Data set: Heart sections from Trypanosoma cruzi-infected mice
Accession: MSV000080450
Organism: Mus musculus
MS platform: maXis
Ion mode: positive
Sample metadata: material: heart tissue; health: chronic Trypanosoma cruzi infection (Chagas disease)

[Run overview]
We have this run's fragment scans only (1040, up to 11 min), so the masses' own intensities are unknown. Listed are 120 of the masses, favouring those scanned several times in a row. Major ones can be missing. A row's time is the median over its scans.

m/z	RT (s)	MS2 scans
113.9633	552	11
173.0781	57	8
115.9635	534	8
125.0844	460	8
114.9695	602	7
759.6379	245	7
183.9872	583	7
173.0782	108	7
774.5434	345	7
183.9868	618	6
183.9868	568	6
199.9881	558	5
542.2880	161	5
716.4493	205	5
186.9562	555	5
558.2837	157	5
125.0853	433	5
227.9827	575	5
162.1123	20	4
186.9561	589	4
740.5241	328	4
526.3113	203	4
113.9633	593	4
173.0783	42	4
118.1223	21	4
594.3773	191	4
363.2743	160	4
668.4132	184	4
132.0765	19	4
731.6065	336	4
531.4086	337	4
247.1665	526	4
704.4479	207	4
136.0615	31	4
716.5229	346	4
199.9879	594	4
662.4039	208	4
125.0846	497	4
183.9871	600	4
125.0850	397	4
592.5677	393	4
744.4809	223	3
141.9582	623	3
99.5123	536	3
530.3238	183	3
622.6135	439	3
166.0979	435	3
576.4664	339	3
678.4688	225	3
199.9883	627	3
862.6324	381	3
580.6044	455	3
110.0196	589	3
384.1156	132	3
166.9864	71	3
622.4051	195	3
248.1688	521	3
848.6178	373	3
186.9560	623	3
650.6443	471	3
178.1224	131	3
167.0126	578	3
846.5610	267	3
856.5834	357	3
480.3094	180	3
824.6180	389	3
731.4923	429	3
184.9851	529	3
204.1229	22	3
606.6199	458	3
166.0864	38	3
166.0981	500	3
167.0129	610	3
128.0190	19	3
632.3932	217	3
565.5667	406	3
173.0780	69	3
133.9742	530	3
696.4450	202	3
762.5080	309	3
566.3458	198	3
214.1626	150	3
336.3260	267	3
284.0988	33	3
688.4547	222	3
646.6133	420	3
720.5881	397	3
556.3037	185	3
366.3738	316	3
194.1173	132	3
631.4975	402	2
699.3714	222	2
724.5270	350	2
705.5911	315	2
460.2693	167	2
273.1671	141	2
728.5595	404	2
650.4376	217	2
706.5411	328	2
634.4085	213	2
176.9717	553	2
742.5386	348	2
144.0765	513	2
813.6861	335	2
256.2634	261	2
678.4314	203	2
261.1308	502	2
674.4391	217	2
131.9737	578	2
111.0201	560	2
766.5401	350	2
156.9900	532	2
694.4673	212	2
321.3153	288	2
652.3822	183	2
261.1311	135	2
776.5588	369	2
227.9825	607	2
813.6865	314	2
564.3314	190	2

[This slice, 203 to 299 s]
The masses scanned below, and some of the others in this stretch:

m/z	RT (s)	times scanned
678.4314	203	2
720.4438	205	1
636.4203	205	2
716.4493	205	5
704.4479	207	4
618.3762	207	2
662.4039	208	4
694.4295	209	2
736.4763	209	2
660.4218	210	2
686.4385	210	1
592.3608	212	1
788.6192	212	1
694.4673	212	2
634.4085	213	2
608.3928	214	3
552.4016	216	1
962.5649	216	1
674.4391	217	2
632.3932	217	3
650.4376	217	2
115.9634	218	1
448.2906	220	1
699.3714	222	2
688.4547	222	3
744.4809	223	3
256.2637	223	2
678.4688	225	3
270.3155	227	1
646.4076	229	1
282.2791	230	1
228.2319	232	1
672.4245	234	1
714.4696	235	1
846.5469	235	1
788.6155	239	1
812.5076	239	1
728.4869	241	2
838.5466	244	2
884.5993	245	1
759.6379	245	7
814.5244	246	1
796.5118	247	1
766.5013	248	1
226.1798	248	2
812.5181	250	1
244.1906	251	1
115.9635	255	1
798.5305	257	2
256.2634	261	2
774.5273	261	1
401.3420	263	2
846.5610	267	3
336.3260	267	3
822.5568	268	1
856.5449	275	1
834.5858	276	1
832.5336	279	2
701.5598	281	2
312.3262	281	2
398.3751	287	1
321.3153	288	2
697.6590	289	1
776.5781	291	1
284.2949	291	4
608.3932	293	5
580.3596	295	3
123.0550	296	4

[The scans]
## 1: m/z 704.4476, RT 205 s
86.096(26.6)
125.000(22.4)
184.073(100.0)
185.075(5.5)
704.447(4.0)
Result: Tentatively the lipid PC 28:3;O2 (C36H66NO10P, [M+H]+).
Annotated peaks:
  86.096: C5H12N+
  704.447: C36H67NO10P+ precursor

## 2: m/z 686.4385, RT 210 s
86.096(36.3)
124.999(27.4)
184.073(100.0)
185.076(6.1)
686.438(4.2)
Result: Comes out with scan 1, and together they fit one molecule, C36H66NO10P, as [M+H]+ there and [M+H-H2O]+ here. The ion is then C36H65NO9P+.
Annotated peaks:
  86.096: C5H12N+
  686.438: C36H65NO9P+ precursor

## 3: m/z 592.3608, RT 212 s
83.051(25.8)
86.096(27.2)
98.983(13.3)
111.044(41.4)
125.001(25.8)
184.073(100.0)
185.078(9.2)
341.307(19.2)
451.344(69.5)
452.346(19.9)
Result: Ion formula C29H55NO9P+; adduct and structure open. Class: Glycerophospholipids.
Annotated peaks:
  86.096: C5H12N+
  98.983: H4O4P+
  111.044: C6H7O2+
  341.307: C24H39N+•

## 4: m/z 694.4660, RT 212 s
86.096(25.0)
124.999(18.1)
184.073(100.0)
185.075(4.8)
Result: [M]+ of PC 27:1;O2, C35H69NO10P.
Annotated peaks:
  86.096: C5H12N+

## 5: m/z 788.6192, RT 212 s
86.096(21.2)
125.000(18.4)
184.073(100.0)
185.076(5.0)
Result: Lipid: PC 36:1 (C44H86NO8P, [M+H]+). Only the total of carbons and double bonds is known.
Annotated peaks:
  86.096: C5H12N+

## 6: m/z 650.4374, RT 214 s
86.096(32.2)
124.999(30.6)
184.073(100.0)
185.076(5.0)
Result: Likely the lipid PC 25:1;O (C33H65NO9P, [M]+).
Annotated peaks:
  86.096: C5H12N+

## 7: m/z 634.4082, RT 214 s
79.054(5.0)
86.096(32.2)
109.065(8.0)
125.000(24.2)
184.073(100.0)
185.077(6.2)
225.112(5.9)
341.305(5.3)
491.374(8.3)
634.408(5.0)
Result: Tentatively the lipid PC 24:2;O (C32H60NO9P, [M+H]+).
Annotated peaks:
  79.054: C6H7+
  86.096: C5H12N+
  109.065: C7H9O+
  225.112: C12H17O4+
  341.305: C21H41O3+
  491.374: C30H51O5+
  634.408: C32H61NO9P+ precursor

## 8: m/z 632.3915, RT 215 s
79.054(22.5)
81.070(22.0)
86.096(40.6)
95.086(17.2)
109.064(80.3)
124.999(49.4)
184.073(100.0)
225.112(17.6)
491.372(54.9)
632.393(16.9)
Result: Ion formula probably C32H59NO9P+. Class: Glycerophospholipids.
Annotated peaks:
  79.054: C6H7+
  81.070: C6H9+
  86.096: C5H12N+
  95.086: C7H11+
  109.064: C7H9O+
  225.112: C12H17O4+
  491.372: C30H51O5+
  632.393: C32H59NO9P+ precursor

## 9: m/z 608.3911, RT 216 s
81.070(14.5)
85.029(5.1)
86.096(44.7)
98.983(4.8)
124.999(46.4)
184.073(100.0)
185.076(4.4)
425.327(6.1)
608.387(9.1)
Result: Tentatively the lipid PC 22:1;O (C30H58NO9P, [M+H]+).
Annotated peaks:
  81.070: C6H9+
  85.029: C4H5O2+
  86.096: C5H12N+
  98.983: H4O4P+
  608.387: C30H59NO9P+ precursor

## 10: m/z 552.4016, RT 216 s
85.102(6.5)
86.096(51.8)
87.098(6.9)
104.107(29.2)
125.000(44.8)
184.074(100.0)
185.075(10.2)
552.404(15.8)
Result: LPC 20:0, C28H58NO7P, [M+H]+; lysophosphatidylcholine by its class-specific fragments. Branching and the place of the chain on the backbone are not determined.
Annotated peaks:
  86.096: C5H12N+
  104.107: C5H14NO+
  552.404: C28H59NO7P+ precursor

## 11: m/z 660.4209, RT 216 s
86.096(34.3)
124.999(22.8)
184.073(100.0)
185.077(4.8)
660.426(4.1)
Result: Ion formula probably C34H63NO9P+.
Annotated peaks:
  86.096: C5H12N+
  660.426: C34H63NO9P+ precursor

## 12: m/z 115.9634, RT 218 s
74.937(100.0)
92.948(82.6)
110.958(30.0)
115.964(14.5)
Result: Likely inorganic or metal-containing ion.

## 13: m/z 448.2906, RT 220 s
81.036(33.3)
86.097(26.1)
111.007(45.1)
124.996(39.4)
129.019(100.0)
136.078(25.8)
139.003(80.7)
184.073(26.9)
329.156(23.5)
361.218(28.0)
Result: Ion formula probably C22H42NO8+.

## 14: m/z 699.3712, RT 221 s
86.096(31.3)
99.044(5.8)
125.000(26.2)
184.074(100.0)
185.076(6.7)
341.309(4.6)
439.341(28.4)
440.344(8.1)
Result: By mass alone: 99.044 C5H7O2+, 86.096 C5H12N+.

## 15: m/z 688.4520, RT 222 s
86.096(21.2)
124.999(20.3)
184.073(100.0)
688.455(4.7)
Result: Ion formula probably C36H67NO9P+. Class: Glycerophospholipids.
Annotated peaks:
  86.096: C5H12N+
  688.455: C36H67NO9P+ precursor

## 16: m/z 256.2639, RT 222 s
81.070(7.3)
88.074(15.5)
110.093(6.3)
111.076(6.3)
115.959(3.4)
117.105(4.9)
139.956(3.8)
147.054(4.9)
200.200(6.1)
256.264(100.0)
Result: Ion C16H34NO+, likely [M+H]+ of C16H33NO; structure open.

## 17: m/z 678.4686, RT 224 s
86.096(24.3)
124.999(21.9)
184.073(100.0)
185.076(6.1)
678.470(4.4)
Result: Ion formula C35H69NO9P+; adduct and structure open. Class: Glycerophospholipids.
Annotated peaks:
  86.096: C5H12N+
  678.470: C35H69NO9P+ precursor

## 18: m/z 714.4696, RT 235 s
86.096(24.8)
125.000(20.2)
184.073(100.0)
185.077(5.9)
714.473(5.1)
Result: Ion formula C38H69NO9P+; adduct and structure open. Class: Glycerophospholipids.
Annotated peaks:
  86.096: C5H12N+
  714.473: C38H69NO9P+ precursor

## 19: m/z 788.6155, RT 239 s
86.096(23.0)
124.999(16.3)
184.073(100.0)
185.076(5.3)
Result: [M+H]+ of PC 36:1, C44H86NO8P (rule-based lipid annotation). Sum composition; the individual chains are not resolved.
Annotated peaks:
  86.096: C5H12N+

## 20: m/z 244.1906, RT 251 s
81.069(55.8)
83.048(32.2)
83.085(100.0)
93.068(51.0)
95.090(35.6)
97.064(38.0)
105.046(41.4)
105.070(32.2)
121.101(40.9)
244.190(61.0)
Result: Ion formula C13H26NO3+; adduct and structure open.
Annotated peaks:
  81.069: C6H9+
  83.048: C5H7O+
  83.085: C6H11+
  97.064: C6H9O+
  105.070: C8H9+
  121.101: C9H13+
  244.190: C13H26NO3+ precursor

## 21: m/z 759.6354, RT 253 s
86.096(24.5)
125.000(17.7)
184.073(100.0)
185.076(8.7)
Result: sphingomyelin; SM 38:1;O2; C43H87N2O6P; [M+H]+.
Annotated peaks:
  86.096: C5H12N+

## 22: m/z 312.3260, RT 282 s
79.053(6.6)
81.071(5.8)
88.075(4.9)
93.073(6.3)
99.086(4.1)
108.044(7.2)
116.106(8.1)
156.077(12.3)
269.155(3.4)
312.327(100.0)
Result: By mass alone: 88.075 C4H10NO+.

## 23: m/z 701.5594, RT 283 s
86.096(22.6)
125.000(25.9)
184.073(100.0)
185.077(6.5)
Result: Level 3: SM 34:2;O2 | C39H77N2O6P | [M+H]+. Sum composition; the individual chains are not resolved.
Annotated peaks:
  86.096: C5H12N+

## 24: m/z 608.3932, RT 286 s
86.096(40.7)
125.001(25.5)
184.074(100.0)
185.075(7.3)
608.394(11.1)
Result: Tentatively the lipid PC 22:1;O (C30H58NO9P, [M+H]+).
Annotated peaks:
  86.096: C5H12N+
  608.394: C30H59NO9P+ precursor

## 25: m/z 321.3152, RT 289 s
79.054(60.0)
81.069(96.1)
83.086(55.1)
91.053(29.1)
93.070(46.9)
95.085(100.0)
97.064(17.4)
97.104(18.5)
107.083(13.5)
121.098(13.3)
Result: Ion formula C22H41O+; adduct and structure open. This scan alone may not settle the call.
Annotated peaks:
  79.054: C6H7+
  81.069: C6H9+
  91.053: C7H7+
  93.070: C7H9+
  95.085: C7H11+
  97.064: C6H9O+

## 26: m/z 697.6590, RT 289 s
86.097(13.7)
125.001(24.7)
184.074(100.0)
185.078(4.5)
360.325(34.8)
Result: Tentative formulas, best first: C46H85N2O2+ 0.57. Assuming C46H85N2O2+: fragments: 360.325 C24H42NO+, 86.097 C5H12N+.

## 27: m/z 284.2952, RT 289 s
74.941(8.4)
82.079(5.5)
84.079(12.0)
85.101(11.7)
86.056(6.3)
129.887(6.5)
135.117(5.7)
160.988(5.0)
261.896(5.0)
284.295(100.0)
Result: Ion C18H38NO+, likely [M+H]+ of C18H37NO; structure open.

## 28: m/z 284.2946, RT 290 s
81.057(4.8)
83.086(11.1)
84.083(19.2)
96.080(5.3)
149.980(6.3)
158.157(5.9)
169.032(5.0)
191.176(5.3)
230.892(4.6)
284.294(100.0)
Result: Ion formula probably C18H38NO+.

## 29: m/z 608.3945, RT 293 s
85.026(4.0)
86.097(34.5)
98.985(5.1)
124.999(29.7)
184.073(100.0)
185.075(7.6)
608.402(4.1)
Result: Tentatively the lipid PC 22:1;O (C30H58NO9P, [M+H]+).
Annotated peaks:
  86.097: C5H12N+
  98.985: H4O4P+

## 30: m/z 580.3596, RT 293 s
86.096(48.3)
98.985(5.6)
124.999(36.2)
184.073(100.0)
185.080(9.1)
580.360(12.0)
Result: Ion C28H55NO9P+, likely [M+H]+ of C28H54NO9P; structure open. Class: Glycerophospholipids.
Annotated peaks:
  86.096: C5H12N+
  185.080: C9H13O4+
  580.360: C28H55NO9P+ precursor

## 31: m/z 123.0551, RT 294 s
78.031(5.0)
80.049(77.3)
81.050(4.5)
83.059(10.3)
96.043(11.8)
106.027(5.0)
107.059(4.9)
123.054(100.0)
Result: Likely Nicotinamide, NC(=O)c1cccnc1 (C6H6N2O, [M+H]+). Class: Pyridines and derivatives.
Structure candidates for C6H6N2O [M+H]+, most likely first:
  Nicotinamide, NC(=O)c1cccnc1 89%
  something else 11%
Annotated peaks:
  80.049: C5H6N+ (HNCO lost)
  96.043: C5H6NO+ (HCN lost)
  123.054: C6H7N2O+ precursor

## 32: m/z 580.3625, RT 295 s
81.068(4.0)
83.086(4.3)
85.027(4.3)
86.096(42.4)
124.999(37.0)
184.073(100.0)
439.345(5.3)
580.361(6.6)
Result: Ion formula probably C28H55NO9P+. Class: Glycerophospholipids.
Annotated peaks:
  83.086: C6H11+
  85.027: C4H5O2+
  86.096: C5H12N+
  580.361: C28H55NO9P+ precursor

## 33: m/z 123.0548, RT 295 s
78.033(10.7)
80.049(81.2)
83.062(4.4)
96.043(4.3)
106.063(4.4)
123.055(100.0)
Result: Likely Nicotinamide, NC(=O)c1cccnc1 (C6H6N2O, [M+H]+).
Structure candidates for C6H6N2O [M+H]+, most likely first:
  Nicotinamide, NC(=O)c1cccnc1 88%
  something else 12%
Annotated peaks:
  78.033: C5H4N+ (CH3NO lost)
  80.049: C5H6N+ (HNCO lost)
  96.043: C5H6NO+ (HCN lost)
  123.055: C6H7N2O+ precursor

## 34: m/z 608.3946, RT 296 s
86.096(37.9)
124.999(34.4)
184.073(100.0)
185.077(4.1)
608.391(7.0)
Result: Tentatively the lipid PC 22:1;O (C30H58NO9P, [M+H]+).
Annotated peaks:
  86.096: C5H12N+
  608.391: C30H59NO9P+ precursor

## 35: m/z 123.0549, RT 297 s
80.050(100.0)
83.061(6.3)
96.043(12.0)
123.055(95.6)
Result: Likely Nicotinamide, NC(=O)c1cccnc1 (C6H6N2O, [M+H]+). Class: Pyridines and derivatives.
Structure candidates for C6H6N2O [M+H]+, most likely first:
  Nicotinamide, NC(=O)c1cccnc1 88%
  something else 12%
Annotated peaks:
  80.050: C5H6N+ (HNCO lost)
  96.043: C5H6NO+ (HCN lost)
  123.055: C6H7N2O+ precursor

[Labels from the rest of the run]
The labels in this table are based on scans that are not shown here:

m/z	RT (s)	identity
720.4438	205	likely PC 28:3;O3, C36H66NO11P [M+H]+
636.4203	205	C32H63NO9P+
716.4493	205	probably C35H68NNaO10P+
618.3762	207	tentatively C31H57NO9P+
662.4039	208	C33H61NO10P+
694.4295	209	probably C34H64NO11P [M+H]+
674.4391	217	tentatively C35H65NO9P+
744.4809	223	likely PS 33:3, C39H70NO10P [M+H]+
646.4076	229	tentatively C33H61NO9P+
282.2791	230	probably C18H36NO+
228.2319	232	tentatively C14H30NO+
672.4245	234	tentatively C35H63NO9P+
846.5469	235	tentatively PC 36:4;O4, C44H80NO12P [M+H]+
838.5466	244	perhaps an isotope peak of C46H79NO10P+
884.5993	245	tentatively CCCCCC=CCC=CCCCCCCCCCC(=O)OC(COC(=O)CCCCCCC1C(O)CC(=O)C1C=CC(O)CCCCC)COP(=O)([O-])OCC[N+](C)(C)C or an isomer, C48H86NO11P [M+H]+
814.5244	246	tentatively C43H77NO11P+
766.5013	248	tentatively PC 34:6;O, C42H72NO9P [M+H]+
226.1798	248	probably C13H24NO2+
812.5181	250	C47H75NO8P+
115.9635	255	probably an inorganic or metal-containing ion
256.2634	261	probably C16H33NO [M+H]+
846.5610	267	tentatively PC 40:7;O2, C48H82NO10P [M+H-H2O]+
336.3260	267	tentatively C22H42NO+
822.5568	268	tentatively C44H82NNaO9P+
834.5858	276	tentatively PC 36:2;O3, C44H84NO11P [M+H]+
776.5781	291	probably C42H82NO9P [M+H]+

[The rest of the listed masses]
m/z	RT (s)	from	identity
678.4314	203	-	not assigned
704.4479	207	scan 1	tentatively PC 28:3;O2, C36H66NO10P [M+H]+
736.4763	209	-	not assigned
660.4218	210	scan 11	tentatively C34H63NO9P+
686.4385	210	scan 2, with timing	probably [M+H-H2O]+ of the molecule that gives 704.4479 (tentatively PC 28:3;O2)
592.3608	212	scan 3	C29H55NO9P+
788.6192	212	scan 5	PC 36:1, C44H86NO8P [M+H]+
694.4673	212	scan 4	PC 27:1;O2, C35H69NO10P [M]+
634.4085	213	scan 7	tentatively PC 24:2;O, C32H60NO9P [M+H]+
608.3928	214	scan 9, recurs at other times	tentatively PC 22:1;O, C30H58NO9P [M+H]+ (perhaps background, or a peak's tail)
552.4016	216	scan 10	LPC 20:0, C28H58NO7P [M+H]+
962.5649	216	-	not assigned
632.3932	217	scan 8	tentatively C32H59NO9P+
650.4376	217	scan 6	likely PC 25:1;O, C33H65NO9P [M]+
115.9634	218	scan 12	probably an inorganic or metal-containing ion
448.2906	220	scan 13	tentatively C22H42NO8+
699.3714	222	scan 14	not assigned
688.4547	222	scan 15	tentatively C36H67NO9P+
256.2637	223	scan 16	probably C16H33NO [M+H]+
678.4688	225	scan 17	C35H69NO9P+
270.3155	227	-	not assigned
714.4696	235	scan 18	C38H69NO9P+
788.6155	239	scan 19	PC 36:1, C44H86NO8P [M+H]+
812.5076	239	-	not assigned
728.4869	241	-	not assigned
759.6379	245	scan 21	SM 38:1;O2, C43H87N2O6P [M+H]+
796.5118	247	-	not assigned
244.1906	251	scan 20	C13H26NO3+
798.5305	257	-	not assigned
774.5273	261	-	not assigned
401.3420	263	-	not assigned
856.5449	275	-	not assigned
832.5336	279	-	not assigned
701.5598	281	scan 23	SM 34:2;O2, C39H77N2O6P [M+H]+
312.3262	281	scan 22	not assigned
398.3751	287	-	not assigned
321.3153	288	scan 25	probably C22H41O+
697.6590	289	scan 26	not assigned
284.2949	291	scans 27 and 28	probably C18H37NO [M+H]+
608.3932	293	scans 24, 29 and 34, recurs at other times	tentatively PC 22:1;O, C30H58NO9P [M+H]+ (perhaps background, or a peak's tail)
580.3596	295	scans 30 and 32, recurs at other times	probably C28H54NO9P [M+H]+ (perhaps background, or a peak's tail)
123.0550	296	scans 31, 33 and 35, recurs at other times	likely Nicotinamide, C6H6N2O [M+H]+ (perhaps background, or a peak's tail)

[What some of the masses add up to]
- At 207 s, 2 masses probably come from one molecule, tentatively PC 28:3;O2 (C36H66NO10P): 704.4479 [M+H]+ and 686.4385 [M+H-H2O]+.